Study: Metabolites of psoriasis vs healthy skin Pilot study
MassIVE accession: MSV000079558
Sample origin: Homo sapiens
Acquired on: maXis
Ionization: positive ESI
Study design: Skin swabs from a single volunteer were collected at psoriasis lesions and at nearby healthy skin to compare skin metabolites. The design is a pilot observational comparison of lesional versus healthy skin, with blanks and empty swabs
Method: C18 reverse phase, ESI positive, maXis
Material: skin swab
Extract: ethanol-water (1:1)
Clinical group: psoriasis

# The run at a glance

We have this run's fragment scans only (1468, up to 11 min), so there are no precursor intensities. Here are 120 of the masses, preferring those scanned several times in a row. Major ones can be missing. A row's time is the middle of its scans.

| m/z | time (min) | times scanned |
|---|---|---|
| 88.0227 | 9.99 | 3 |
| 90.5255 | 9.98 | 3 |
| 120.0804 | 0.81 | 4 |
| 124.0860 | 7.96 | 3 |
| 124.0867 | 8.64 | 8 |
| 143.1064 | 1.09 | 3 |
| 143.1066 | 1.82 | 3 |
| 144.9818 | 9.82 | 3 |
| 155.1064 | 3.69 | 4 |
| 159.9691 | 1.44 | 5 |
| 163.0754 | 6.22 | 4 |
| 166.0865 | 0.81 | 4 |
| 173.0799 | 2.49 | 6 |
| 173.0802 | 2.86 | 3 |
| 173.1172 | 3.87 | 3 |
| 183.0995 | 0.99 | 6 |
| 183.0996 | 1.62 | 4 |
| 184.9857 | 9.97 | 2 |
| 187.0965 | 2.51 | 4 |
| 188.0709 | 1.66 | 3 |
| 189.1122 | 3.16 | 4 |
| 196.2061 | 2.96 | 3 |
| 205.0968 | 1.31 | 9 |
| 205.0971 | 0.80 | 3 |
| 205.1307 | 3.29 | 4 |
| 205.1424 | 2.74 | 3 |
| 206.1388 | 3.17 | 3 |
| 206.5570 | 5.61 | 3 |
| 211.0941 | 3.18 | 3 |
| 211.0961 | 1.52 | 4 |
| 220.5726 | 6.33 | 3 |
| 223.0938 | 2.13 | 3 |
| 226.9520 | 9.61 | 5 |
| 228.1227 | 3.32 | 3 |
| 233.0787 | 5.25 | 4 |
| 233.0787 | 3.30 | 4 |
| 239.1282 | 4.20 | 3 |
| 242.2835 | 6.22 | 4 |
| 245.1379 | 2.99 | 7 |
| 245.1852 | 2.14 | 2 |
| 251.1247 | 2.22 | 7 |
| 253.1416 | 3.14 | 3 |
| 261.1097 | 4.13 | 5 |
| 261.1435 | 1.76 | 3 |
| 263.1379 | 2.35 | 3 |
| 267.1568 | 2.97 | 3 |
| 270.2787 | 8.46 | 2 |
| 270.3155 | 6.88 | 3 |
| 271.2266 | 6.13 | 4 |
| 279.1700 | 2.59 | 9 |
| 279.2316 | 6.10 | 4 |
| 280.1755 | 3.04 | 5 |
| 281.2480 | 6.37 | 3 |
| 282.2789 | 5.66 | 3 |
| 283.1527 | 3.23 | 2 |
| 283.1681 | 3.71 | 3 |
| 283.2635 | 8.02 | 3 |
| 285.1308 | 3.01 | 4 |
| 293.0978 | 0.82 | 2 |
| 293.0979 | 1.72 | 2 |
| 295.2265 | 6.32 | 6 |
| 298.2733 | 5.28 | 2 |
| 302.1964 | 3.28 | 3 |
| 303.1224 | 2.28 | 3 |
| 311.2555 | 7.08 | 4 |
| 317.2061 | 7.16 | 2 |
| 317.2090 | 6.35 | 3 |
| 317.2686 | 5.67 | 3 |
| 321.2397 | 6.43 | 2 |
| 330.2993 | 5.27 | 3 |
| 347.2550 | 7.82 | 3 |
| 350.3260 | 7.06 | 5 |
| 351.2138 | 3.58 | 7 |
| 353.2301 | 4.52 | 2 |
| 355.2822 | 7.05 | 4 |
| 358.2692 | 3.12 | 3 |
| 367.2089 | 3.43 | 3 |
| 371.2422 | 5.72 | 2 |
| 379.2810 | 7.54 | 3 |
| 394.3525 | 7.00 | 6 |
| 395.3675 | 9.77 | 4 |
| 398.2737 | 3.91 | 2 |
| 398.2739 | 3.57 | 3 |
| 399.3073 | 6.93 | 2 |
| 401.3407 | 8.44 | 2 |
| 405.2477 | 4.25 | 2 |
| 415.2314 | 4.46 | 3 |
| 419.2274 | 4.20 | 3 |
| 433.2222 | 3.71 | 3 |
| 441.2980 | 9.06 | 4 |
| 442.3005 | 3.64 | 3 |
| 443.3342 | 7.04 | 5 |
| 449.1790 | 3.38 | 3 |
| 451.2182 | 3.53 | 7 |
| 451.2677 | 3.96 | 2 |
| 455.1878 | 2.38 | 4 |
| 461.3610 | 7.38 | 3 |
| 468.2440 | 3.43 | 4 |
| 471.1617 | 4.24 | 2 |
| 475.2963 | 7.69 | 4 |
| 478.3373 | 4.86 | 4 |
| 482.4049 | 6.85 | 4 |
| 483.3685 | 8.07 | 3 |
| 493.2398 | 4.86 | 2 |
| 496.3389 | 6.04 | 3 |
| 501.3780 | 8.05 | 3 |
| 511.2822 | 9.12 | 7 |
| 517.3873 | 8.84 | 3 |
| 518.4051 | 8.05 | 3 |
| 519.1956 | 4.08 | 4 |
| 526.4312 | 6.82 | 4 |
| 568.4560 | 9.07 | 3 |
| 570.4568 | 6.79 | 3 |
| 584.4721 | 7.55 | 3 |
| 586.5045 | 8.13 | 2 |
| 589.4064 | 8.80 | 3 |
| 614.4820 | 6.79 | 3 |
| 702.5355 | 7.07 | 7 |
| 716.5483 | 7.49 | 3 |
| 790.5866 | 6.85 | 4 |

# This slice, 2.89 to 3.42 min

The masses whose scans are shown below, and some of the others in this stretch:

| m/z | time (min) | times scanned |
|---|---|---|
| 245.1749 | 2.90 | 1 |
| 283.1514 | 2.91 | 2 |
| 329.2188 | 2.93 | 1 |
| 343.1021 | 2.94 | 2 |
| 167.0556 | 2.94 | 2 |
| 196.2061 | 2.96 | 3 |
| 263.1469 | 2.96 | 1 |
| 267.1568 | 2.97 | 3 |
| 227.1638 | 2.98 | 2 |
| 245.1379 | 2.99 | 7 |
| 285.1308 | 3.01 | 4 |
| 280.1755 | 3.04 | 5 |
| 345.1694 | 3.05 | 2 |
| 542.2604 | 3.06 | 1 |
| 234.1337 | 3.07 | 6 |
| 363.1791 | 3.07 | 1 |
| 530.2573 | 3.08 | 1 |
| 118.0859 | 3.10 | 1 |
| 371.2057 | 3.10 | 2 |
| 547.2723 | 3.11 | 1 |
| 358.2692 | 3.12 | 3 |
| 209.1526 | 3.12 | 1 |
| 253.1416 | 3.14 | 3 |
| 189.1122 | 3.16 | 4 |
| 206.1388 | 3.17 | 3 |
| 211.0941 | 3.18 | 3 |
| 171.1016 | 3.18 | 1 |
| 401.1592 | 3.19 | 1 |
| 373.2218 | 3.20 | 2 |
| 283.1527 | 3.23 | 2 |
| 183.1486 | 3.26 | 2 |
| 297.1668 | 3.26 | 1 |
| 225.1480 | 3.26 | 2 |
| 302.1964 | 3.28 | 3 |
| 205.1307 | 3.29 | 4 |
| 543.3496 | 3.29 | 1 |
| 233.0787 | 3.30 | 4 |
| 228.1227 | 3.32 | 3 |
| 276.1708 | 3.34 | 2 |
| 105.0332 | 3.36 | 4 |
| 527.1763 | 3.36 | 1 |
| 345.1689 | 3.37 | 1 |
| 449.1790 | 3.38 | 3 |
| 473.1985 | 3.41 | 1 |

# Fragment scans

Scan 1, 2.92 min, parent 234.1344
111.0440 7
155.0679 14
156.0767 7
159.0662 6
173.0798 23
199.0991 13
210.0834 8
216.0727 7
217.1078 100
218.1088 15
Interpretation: Tentatively Lactone G (AA-DEG), O=C1CCCCC(=O)OCCOCCO1 (C10H16O5, [M+NH4]+). This scan alone may not settle the call. Estimated probability 0.59.
Peaks:
- m/z 111.0440 C6H7O2+
- m/z 217.1078 C10H17O5+ (NH3 lost)
Chance of each structure for C10H16O5 [M+NH4]+:
- Lactone G (AA-DEG), O=C1CCCCC(=O)OCCOCCO1, p=59%
- 6-(2-ethenoxyethoxy)-6-oxohexanoic acid, C=COCCOC(=O)CCCCC(=O)O, p=3%
- something else, p=38%

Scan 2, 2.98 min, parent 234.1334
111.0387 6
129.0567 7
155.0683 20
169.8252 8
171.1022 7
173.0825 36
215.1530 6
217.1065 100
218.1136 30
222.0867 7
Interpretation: The ion is C10H20NO5+. Estimated probability 0.97.
Peaks:
- m/z 171.1022 C9H15O3+ (CH5NO2 lost)
- m/z 217.1065 C10H17O5+ (NH3 lost)

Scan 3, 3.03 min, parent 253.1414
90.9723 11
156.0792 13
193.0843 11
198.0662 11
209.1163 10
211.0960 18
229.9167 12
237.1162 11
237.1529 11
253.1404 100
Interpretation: Ion formula probably C12H22NaO4+.

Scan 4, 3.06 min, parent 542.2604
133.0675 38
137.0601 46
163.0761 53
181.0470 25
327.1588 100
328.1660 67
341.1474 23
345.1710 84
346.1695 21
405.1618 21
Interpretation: The ion is C26H40NO11+.

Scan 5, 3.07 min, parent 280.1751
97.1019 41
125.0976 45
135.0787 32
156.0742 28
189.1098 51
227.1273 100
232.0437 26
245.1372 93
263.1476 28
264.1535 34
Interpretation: Ion formula probably C12H26NO6+. This scan alone may not settle the call. Much of the strong signal is not assigned to this ion.

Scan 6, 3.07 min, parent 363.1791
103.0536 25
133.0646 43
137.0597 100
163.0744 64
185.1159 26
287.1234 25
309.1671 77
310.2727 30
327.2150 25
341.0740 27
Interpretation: Ion formula probably C20H27O6+. This scan alone may not settle the call. Much of the strong signal is not assigned to this ion.

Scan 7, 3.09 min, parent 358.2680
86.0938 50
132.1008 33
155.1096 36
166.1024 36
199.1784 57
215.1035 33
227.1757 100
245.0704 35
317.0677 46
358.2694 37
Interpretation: No confident match or formula.

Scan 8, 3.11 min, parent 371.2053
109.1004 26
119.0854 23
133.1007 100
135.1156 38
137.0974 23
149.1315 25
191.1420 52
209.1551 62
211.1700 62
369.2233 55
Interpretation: The ion is C19H31O7+. This scan alone may not settle the call.

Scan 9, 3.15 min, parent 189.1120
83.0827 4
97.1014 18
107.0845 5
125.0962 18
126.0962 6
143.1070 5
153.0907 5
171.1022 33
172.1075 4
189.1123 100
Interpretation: [M+H]+ of C9H16O4; a weak lead is Azelaic acid, O=C(O)CCCCCCCC(=O)O or something close to it. Estimated probability 0.59. Likely class: Fatty Acyls.
Peaks:
- m/z 97.1014 C7H13+ (C2H4O4 lost)
- m/z 125.0962 C8H13O+ (CH2O2 + H2O lost)
- m/z 143.1070 C8H15O2+ (CH2O2 lost)
- m/z 153.0907 C9H13O2+ (2 H2O lost)
- m/z 171.1022 C9H15O3+ (H2O lost)
- m/z 189.1123 precursor
Chance of each structure for C9H16O4 [M+H]+:
- Azelaic acid, O=C(O)CCCCCCCC(=O)O, p=32%
- something else, p=68%

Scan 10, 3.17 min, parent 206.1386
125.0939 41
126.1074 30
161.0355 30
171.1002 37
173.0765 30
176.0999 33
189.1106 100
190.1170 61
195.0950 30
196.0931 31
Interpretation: Comes out with scan 9, and together they fit one molecule, C9H16O4, as [M+H]+ there and [M+NH4]+ here. That would make the ion C9H20NO4+.

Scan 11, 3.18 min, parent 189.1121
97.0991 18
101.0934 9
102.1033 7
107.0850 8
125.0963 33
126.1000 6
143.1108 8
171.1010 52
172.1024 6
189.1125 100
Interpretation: Ion C9H17O4+, likely [M+H]+ of C9H16O4; structure open. Estimated probability 0.91.
Peaks:
- m/z 107.0850 C8H11+
- m/z 125.0963 C8H13O+ (CH2O2 + H2O lost)
- m/z 171.1010 C9H15O3+ (H2O lost)
- m/z 189.1125 precursor
Chance of each structure for C9H16O4 [M+H]+:
- Azelaic acid, O=C(O)CCCCCCCC(=O)O, p=34%
- something else, p=66%

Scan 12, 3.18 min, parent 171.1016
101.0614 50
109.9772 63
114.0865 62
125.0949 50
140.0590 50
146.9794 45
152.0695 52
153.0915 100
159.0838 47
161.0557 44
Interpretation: Ion C9H15O3+, likely [M+H]+ of C9H14O3; structure open. Much of the strong signal is not assigned to this ion.

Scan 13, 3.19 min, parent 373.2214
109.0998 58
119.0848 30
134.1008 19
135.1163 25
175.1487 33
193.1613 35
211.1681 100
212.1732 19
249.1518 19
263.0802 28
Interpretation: The ion is C19H33O7+. This scan alone may not settle the call. Much of the strong signal is not assigned to this ion.

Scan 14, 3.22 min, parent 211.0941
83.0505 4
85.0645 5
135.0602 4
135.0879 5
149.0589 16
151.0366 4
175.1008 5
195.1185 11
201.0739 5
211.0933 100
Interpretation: Appears at about the same time as scan 9, and together they fit one molecule, C9H16O4, as [M+H]+ there and [M+Na]+ here. So this ion is probably C9H16NaO4+.

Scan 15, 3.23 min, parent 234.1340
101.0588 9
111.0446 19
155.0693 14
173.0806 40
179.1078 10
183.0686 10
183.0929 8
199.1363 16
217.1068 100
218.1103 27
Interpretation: The ion is C10H20NO5+. This scan alone may not settle the call. Estimated probability 0.96.
Peaks:
- m/z 101.0588 C5H9O2+
- m/z 111.0446 C6H7O2+
- m/z 155.0693 C8H11O3+
- m/z 173.0806 C8H13O4+ (C2H7NO lost)
- m/z 217.1068 C10H17O5+ (NH3 lost)

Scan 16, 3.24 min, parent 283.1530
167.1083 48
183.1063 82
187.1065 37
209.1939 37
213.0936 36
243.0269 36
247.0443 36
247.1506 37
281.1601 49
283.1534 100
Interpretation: Ion formula probably C15H23O5+. This scan alone may not settle the call. Much of the strong signal is not assigned to this ion.

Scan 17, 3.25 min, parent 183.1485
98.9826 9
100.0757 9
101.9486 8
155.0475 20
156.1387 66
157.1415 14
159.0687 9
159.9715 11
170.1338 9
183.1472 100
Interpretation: By mass alone: 156.1387 C9H18NO+, 100.0757 C5H10NO+.

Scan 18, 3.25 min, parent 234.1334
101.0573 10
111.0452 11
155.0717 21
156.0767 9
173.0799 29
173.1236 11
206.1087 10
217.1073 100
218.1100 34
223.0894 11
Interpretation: The ion is C10H20NO5+. This scan alone may not settle the call. Estimated probability 0.94.
Peaks:
- m/z 173.0799 C8H13O4+ (C2H7NO lost)
- m/z 217.1073 C10H17O5+ (NH3 lost)

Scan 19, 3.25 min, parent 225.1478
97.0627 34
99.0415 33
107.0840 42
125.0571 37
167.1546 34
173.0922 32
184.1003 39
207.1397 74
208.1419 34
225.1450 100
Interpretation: By mass alone: 167.1546 C10H19N2+.

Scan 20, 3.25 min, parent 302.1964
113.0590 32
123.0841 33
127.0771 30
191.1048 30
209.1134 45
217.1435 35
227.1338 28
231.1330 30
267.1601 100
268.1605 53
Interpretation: The ion is C15H28NO5+. Much of the strong signal is not assigned to this ion.

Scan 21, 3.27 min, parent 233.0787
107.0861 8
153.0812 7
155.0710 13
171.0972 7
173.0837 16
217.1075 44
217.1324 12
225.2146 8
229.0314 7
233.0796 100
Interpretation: Ion formula probably C11H14NaO4+. Another ion of the same compound would help confirm this.

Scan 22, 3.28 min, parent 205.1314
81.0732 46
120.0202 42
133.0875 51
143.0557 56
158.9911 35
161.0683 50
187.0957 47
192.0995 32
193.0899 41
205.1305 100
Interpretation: The ion is C10H18N2NaO+. Another ion of the same compound would help confirm this. Much of the strong signal is not assigned to this ion.

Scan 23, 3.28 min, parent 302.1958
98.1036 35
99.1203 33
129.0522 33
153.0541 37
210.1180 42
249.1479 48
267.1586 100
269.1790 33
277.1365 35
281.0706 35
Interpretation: Ion formula probably C15H28NO5+. Much of the strong signal is not assigned to this ion.

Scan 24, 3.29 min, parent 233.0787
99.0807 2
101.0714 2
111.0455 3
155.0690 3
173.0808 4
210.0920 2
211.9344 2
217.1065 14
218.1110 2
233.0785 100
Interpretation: Ion formula probably C11H14NaO4+. May be an in-source fragment.

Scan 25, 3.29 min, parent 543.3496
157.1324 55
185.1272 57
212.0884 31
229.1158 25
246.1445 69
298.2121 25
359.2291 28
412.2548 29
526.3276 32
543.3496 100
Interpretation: Ion formula probably C25H47N6O7+. Estimated probability 0.60.
Peaks:
- m/z 212.0884 C5H14N3O6+
- m/z 246.1445 C10H20N3O4+
- m/z 298.2121 C15H28N3O3+
- m/z 359.2291 C16H31N4O5+
- m/z 412.2548 C19H34N5O5+
- m/z 543.3496 precursor
Chance of each structure for C25H46N6O7 [M+H]+:
- CCC(C)C(NC(=O)C(C)N)C(=O)NC(C(=O)NC(C(=O)NC(CC(N)=O)C(=O)O)C(C)CC)C(C)CC (in silico), p=5%
- CCC(C)C(NC(=O)C(C)NC(=O)C(NC(=O)C(N)CC(C)C)C(C)C)C(=O)NC(CCC(N)=O)C(=O)O, p=4%
- CCC(N)C(=O)NC(C(=O)NC(C(=O)NC(CC(N)=O)C(=O)NC(CC(C)C)C(=O)O)C(C)CC)C(C)C (in silico), p=4%
- something else, p=87%

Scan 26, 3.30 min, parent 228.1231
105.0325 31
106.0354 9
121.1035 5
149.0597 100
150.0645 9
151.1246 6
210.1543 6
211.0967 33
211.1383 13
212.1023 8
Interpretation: Likely 2-(2-Hydroxyethoxy)ethyl benzoate, O=C(OCCOCCO)c1ccccc1 (C11H14O4, [M+NH4]+). Estimated probability 0.71. Likely class: Benzene and substituted derivatives. This scan alone may not settle the call.
Peaks:
- m/z 105.0325 C7H5O+ benzoyl
- m/z 149.0597 C9H9O2+ (*CCOC(=O)c1ccccc1)
- m/z 211.0967 C11H15O4+ (NH3 lost)
Chance of each structure for C11H14O4 [M+NH4]+:
- 2-(2-Hydroxyethoxy)ethyl benzoate, O=C(OCCOCCO)c1ccccc1, p=71%
- something else, p=29%

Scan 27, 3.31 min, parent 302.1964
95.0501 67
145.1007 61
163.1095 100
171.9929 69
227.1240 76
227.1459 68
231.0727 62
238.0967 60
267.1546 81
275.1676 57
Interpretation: Ion formula probably C15H28NO5+. This scan alone may not settle the call. Much of the strong signal is not assigned to this ion.

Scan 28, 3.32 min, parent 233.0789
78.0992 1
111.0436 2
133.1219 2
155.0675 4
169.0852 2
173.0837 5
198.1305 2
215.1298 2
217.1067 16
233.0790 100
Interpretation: Elutes with scan 26, and together they fit one molecule, C11H14O4, as [M+NH4]+ there and [M+Na]+ here. So this ion is probably C11H14NaO4+.

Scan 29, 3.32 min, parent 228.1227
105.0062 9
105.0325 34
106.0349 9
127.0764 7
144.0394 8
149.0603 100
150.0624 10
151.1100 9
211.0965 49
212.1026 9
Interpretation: Likely 2-(2-Hydroxyethoxy)ethyl benzoate, O=C(OCCOCCO)c1ccccc1 (C11H14O4, [M+NH4]+). Estimated probability 0.71. Likely class: Benzene and substituted derivatives. This scan alone may not settle the call.
Peaks:
- m/z 105.0325 C7H5O+ benzoyl
- m/z 149.0603 C9H9O2+ (*CCOC(=O)c1ccccc1)
- m/z 211.0965 C11H15O4+ (NH3 lost)
Chance of each structure for C11H14O4 [M+NH4]+:
- 2-(2-Hydroxyethoxy)ethyl benzoate, O=C(OCCOCCO)c1ccccc1, p=71%
- something else, p=29%

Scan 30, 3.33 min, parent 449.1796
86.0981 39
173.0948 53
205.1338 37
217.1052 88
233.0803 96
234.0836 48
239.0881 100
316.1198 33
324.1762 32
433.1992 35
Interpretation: Unassigned.

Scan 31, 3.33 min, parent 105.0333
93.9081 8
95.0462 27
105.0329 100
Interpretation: The ion is C7H5O+. May be an in-source fragment.

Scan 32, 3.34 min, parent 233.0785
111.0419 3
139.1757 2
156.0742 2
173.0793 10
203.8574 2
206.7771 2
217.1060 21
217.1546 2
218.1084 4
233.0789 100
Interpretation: Appears at about the same time as scan 26, and together they fit one molecule, C11H14O4, as [M+NH4]+ there and [M+Na]+ here. So this ion is probably C11H14NaO4+.

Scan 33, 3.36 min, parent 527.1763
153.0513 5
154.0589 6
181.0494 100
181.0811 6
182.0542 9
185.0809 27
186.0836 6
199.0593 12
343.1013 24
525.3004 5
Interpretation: [M+H]+ of C24H30O13; a weak lead is COc1cc(C(=O)OCC2OC(Oc3cc(OC)c(OC)c(OC)c3)C(O)C(O)C2O)cc(OC)c1O or something close to it. Estimated probability 0.52. Likely class: Tannins.
Peaks:
- m/z 181.0494 C9H9O4+
- m/z 185.0809 C9H13O4+
- m/z 199.0593 C9H11O5+
- m/z 343.1013 C15H19O9+
Chance of each structure for C24H30O13 [M+H]+:
- COc1cc(C(=O)OCC2OC(Oc3cc(OC)c(OC)c(OC)c3)C(O)C(O)C2O)cc(OC)c1O, p=12%
- COc1cc(OC)c(OC2OC(COC(=O)c3cc(OC)c(O)c(OC)c3)C(O)C(O)C2O)c(OC)c1 (in silico), p=4%
- something else, p=84%

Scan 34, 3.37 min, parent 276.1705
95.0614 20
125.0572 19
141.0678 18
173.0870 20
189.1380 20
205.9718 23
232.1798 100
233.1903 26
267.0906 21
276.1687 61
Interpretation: Neutral losses: CO2 to 232.1798.

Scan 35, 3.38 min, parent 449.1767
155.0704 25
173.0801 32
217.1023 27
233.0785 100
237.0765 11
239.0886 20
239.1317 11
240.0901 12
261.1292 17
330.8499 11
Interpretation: By mass alone: 155.0704 C8H11O3+.

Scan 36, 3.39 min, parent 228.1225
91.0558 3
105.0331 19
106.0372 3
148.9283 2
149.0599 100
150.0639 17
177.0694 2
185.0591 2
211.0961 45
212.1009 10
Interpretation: Tentatively 2-(2-Hydroxyethoxy)ethyl benzoate, O=C(OCCOCCO)c1ccccc1 (C11H14O4, [M+NH4]+). Estimated probability 0.69. Likely class: Benzene and substituted derivatives. This scan alone may not settle the call.
Peaks:
- m/z 105.0331 C7H5O+
- m/z 149.0599 C9H9O2+
- m/z 211.0961 C11H15O4+ (NH3 lost)
Chance of each structure for C11H14O4 [M+NH4]+:
- 2-(2-Hydroxyethoxy)ethyl benzoate, O=C(OCCOCCO)c1ccccc1, p=69%
- something else, p=31%

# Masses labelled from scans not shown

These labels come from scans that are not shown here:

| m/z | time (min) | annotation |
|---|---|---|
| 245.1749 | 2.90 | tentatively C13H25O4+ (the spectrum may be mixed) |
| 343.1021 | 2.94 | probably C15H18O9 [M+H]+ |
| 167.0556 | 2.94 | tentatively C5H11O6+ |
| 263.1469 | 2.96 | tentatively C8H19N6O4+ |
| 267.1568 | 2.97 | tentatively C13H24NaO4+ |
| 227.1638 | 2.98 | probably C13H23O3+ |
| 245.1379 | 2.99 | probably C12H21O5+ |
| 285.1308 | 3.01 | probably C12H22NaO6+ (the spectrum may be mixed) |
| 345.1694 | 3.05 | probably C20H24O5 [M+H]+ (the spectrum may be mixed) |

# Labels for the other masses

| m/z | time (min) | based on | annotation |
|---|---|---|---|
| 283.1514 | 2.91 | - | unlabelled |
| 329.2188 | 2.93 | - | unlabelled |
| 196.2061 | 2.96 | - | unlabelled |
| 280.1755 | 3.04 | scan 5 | tentatively C12H26NO6+ (the spectrum may be mixed) |
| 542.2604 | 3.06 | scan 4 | probably C26H40NO11+ |
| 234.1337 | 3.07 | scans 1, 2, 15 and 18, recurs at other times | tentatively Lactone G (AA-DEG), C10H16O5 [M+NH4]+, usually a lab contaminant (perhaps background, or a peak's tail) |
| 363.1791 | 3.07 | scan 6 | tentatively C20H27O6+ (the spectrum may be mixed) |
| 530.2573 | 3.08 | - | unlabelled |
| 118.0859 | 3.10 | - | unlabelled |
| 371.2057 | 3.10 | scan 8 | probably C19H31O7+ |
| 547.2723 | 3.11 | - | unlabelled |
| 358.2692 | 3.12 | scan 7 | unlabelled |
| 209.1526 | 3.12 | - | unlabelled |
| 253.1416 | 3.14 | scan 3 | tentatively C12H22NaO4+ |
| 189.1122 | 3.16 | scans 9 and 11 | tentatively Azelaic acid or an isomer, C9H16O4 [M+H]+ |
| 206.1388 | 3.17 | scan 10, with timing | probably [M+NH4]+ of the molecule that gives 189.1122 (tentatively Azelaic acid or an isomer) |
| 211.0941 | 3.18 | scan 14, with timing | probably [M+Na]+ of the molecule that gives 189.1122 (tentatively Azelaic acid or an isomer) |
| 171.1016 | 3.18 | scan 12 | probably C9H14O3 [M+H]+ (the spectrum may be mixed) |
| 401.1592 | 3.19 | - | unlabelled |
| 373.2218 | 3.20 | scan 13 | probably C19H33O7+ (the spectrum may be mixed) |
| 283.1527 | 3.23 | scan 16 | tentatively C15H23O5+ (the spectrum may be mixed) |
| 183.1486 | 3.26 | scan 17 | unlabelled |
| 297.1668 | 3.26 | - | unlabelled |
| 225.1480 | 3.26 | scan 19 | unlabelled |
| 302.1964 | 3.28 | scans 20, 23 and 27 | probably C15H28NO5+ (the spectrum may be mixed) |
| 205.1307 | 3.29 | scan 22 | probably C10H18N2NaO+ (the spectrum may be mixed) |
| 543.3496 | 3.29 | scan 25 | tentatively C25H47N6O7+ |
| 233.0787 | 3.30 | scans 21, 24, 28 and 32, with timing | probably [M+Na]+ of the molecule that gives 228.1227 (likely 2-(2-Hydroxyethoxy)ethyl benzoate), usually a lab contaminant |
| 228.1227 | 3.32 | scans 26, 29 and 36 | likely 2-(2-Hydroxyethoxy)ethyl benzoate, C11H14O4 [M+NH4]+, usually a lab contaminant |
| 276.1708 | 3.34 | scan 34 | unlabelled |
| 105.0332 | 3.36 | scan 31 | probably C7H5O+ |
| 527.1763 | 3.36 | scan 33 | tentatively COc1cc(C(=O)OCC2OC(Oc3cc(OC)c(OC)c(OC)c3)C(O)C(O)C2O)cc(OC)c1O or an isomer, C24H30O13 [M+H]+ |
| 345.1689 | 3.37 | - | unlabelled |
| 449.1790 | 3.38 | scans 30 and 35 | unlabelled |
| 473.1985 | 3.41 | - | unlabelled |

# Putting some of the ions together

- At 3.16 min, 3 masses probably come from one molecule, tentatively Azelaic acid or an isomer (C9H16O4): 189.1122 [M+H]+, 211.0941 [M+Na]+ and 206.1388 [M+NH4]+.
- At 3.32 min, 2 masses probably come from one molecule, likely 2-(2-Hydroxyethoxy)ethyl benzoate (C11H14O4), usually a lab contaminant: 228.1227 [M+NH4]+ and 233.0787 [M+Na]+.